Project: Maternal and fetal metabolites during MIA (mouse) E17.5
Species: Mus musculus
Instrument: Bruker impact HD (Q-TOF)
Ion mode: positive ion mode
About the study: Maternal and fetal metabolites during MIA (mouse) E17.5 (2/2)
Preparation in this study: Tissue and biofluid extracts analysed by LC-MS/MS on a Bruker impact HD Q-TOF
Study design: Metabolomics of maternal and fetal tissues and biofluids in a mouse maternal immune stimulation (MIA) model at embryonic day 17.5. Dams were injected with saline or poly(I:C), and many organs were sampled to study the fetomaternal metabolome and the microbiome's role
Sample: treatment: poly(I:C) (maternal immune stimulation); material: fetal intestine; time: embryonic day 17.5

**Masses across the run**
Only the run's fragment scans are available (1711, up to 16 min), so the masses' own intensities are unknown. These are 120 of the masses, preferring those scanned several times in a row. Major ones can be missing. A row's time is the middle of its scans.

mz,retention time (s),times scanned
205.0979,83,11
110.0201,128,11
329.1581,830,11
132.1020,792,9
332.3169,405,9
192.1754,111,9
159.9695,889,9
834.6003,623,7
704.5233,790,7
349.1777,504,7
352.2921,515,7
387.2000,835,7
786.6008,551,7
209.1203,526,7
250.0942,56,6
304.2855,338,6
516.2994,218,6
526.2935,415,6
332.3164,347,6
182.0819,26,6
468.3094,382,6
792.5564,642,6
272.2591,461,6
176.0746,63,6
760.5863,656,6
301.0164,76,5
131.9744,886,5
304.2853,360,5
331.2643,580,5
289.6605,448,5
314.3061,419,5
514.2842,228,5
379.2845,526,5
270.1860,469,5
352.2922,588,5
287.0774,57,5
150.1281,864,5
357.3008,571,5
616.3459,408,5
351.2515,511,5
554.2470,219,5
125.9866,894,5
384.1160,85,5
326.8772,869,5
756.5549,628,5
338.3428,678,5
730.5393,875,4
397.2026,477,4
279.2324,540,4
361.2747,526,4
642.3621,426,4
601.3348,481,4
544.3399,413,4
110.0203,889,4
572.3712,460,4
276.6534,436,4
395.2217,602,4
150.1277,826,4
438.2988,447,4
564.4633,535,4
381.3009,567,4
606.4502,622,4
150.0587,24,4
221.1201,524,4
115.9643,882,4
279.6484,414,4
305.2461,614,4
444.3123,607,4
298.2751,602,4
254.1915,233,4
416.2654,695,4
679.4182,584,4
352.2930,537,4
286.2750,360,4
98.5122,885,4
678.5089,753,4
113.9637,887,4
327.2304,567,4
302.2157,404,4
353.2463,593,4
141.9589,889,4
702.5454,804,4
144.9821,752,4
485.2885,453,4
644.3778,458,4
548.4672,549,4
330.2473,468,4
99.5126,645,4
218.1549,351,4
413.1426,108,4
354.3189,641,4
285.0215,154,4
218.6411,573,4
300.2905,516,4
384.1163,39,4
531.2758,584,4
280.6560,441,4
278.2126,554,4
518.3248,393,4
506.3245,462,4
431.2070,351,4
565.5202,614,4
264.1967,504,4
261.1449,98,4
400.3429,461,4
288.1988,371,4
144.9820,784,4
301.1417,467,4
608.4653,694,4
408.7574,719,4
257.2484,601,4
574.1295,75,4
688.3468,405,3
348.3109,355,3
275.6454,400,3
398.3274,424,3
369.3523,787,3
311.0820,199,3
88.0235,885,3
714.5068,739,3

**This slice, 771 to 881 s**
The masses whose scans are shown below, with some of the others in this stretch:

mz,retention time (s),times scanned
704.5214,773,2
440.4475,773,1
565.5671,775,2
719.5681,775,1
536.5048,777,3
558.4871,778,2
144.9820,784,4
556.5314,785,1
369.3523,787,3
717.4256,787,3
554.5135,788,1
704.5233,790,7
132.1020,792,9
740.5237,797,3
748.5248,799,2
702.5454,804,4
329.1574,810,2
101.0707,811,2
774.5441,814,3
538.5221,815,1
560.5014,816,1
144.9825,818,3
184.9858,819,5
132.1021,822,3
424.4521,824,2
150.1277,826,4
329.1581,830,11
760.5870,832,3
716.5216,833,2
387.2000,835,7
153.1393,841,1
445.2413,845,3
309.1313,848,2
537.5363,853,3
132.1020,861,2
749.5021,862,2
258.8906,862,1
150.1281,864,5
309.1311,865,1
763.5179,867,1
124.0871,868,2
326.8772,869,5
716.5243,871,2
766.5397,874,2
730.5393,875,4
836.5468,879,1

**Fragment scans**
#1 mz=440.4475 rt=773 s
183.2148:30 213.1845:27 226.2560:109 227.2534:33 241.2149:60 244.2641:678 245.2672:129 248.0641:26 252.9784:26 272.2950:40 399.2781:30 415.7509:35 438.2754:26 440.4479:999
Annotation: Ion formula probably C28H58NO2+. This scan alone may not settle the call. (p = 0.78).
Peaks: 440.4479 = C28H58NO2+ (precursor); 272.2950 = C17H38NO+ (loss of C11H20O); 244.2641 = C15H34NO+ (loss of C13H24O); 213.1845 = C13H25O2+

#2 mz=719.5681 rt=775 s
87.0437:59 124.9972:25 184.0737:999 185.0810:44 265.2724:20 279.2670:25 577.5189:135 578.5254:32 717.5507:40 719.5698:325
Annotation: C39H80N2O7P+; most likely C39H79N2O7P as [M+H]+. No structure assigned. (p = 0.86).
Peaks: 719.5698 = C39H80N2O7P+ (precursor); 185.0810 = C9H13O4+; 184.0737 = C5H15NO4P+; 87.0437 = C4H7O2+

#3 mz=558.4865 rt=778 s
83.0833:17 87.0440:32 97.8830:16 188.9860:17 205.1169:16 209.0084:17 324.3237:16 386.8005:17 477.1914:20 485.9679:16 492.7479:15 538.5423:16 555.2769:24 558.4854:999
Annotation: Composition C34H65NNaO3+; not identified further. Another ion of the same compound would help confirm this.

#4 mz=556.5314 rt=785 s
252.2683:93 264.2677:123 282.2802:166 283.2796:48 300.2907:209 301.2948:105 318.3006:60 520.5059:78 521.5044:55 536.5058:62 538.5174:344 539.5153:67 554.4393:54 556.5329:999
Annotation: Likely the lipid Cer 34:0;O3 (C34H69NO4, [M+H]+). (p = 0.75).
Peaks: 556.5329 = C34H70NO4+ (precursor); 538.5174 = C34H68NO3+ (loss of H2O); 318.3006 = C18H40NO3+; 300.2907 = C18H38NO2+; 282.2802 = C18H36NO+; 264.2677 = C18H34N+; 252.2683 = C17H34N+

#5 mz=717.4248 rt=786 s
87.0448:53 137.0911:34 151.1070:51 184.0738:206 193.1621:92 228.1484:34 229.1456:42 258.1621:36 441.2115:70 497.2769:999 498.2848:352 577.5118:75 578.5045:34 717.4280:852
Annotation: By mass alone: 151.1070 C5H15N2O3+, 87.0448 C4H7O2+. Formula: undetermined. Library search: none.

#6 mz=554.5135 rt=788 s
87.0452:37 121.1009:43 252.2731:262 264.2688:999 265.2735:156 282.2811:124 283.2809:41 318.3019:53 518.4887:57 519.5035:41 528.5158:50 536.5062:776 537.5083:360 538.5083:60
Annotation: A weak lead: Cer 34:1;O3, C34H67NO4, [M+H]+. This scan alone may not settle the call. (p = 0.63).
Peaks: 536.5062 = C34H66NO3+ (loss of H2O); 318.3019 = C18H40NO3+; 282.2811 = C18H36NO+; 264.2688 = C18H34N+; 121.1009 = C9H13+

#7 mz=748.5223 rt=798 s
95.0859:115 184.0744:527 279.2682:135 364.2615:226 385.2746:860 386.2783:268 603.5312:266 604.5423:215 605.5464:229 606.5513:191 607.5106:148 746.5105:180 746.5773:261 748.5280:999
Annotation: By mass alone: 95.0859 C7H11+. Formula candidates: C41H76NNaO7P+ 0.09. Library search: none.

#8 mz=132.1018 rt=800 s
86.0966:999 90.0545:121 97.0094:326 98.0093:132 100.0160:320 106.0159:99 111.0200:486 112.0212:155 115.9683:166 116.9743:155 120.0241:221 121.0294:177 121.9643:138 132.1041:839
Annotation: Neutral losses: C3H6 to 90.0545, CH2O2 to 86.0966. By mass alone: 90.0545 C3H8NO2+, 86.0966 C5H12N+. Possible markers: 86.0966 (leucine or isoleucine immonium). Formula: undetermined. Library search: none.

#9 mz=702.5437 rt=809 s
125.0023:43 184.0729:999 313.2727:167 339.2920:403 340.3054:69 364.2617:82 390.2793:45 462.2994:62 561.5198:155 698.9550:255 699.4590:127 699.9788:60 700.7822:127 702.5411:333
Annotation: Ion formula probably C39H77NO7P+. (p = 0.75). Likely class: Glycerophospholipids. This scan alone may not settle the call.
Peaks: 702.5411 = C39H77NO7P+ (precursor); 462.2994 = C23H45NO6P+; 390.2793 = C20H41NO4P+; 313.2727 = C19H37O3+; 184.0729 = C5H15NO4P+

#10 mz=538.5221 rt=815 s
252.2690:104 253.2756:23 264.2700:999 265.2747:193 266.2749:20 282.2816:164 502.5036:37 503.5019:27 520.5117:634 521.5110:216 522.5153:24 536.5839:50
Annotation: ceramide; Cer 18:1;O2/16:0; C34H67NO3; [M+H]+. Double-bond positions are not determined.
Peaks: 520.5117 = C34H66NO2+ (loss of H2O); 264.2700 = C18H34N+; 252.2690 = C17H34N+

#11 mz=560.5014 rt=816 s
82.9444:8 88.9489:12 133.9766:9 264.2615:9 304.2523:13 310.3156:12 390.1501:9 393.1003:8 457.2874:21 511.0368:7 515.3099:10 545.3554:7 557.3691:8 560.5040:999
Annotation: Comes out with scan 10, and the two masses fit one molecule, C34H67NO3, as [M+H]+ there and [M+Na]+ here. The ion is then C34H67NNaO3+.

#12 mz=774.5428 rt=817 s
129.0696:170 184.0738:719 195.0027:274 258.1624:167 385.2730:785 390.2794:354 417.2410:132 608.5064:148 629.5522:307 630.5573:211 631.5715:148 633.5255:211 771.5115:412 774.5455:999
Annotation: Ion formula probably C45H77NO7P+. (p = 0.87). Likely class: Glycerophospholipids.
Peaks: 774.5455 = C45H77NO7P+ (precursor); 633.5255 = C43H69O3+ (loss of C2H8NO4P); 631.5715 = C44H73NO+•; 630.5573 = C41H74O4+•; 629.5522 = C41H73O4+ (loss of C4H4NO3P); 184.0738 = C5H15NO4P+; 129.0696 = C10H9+

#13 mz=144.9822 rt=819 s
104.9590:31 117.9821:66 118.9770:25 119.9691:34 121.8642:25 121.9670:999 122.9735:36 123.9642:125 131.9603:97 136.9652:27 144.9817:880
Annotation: Reads as inorganic or metal-containing ion. (p = 0.80)

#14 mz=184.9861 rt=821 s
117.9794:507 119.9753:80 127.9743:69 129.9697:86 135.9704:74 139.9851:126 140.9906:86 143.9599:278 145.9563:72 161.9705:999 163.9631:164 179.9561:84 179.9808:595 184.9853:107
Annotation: Reads as inorganic or metal-containing ion. (p = 0.80)

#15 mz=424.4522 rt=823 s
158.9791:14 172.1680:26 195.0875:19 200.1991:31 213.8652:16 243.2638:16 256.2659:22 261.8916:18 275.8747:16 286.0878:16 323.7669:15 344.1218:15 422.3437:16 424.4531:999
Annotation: Ion formula probably C28H58NO+.

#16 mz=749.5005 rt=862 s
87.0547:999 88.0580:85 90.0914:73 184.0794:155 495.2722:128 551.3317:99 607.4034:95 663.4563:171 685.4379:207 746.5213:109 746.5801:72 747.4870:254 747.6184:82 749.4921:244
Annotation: By mass alone: 90.0914 C4H12NO+, 87.0547 C3H7N2O+. Formula: undetermined. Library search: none.

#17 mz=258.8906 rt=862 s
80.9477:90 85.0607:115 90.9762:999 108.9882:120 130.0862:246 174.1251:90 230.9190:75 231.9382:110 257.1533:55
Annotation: Reads as inorganic or metal-containing ion. This scan alone may not settle the call. (p = 0.78)

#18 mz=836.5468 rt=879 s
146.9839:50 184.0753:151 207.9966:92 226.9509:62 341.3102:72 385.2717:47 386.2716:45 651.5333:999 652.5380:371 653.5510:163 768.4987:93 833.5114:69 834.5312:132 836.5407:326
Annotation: Composition C46H79NO10P+; not identified further.

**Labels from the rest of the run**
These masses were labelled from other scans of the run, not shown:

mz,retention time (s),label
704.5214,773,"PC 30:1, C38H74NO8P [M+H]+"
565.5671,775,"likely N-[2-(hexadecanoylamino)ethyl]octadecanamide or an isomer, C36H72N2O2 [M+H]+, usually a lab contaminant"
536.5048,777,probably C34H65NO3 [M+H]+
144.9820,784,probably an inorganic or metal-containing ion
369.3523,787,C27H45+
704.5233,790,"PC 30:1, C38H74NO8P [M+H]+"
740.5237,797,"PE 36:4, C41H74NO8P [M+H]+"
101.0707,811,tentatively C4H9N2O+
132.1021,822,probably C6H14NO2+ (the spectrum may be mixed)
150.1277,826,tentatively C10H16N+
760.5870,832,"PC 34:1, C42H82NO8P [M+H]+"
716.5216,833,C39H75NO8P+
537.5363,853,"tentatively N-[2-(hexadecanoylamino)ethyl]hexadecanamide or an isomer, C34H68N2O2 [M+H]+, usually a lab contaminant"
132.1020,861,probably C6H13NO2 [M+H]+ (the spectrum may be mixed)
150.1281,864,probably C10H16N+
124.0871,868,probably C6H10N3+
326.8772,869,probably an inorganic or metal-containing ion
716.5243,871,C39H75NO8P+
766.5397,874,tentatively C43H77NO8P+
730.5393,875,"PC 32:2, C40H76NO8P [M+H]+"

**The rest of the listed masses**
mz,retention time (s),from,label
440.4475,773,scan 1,tentatively C28H58NO2+
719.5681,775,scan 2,probably C39H79N2O7P [M+H]+
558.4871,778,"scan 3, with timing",probably [M+Na]+ of the molecule that gives 536.5048 (C34H65NO3)
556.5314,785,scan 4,"likely Cer 34:0;O3, C34H69NO4 [M+H]+"
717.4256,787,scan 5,unassigned
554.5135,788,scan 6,"tentatively Cer 34:1;O3, C34H67NO4 [M+H]+"
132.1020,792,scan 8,unassigned
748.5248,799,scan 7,unassigned
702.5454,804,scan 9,tentatively C39H77NO7P+
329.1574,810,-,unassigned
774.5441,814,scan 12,tentatively C45H77NO7P+
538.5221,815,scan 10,"Cer 18:1;O2/16:0, C34H67NO3 [M+H]+"
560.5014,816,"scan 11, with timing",probably [M+Na]+ of the molecule that gives 538.5221 (Cer 18:1;O2/16:0)
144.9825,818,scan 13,probably an inorganic or metal-containing ion
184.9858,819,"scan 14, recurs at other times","probably an inorganic or metal-containing ion (perhaps background, or a peak's tail)"
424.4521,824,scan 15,tentatively C28H58NO+
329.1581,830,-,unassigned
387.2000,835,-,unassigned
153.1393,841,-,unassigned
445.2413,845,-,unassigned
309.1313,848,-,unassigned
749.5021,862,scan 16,unassigned
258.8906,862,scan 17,probably an inorganic or metal-containing ion
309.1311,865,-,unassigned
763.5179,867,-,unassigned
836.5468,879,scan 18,probably C46H79NO10P+

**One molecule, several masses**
- At 777 s, 2 masses probably come from one molecule, C34H65NO3: 536.5048 [M+H]+ and 558.4871 [M+Na]+.
- At 815 s, 2 masses probably come from one molecule, Cer 18:1;O2/16:0 (C34H67NO3): 538.5221 [M+H]+ and 560.5014 [M+Na]+.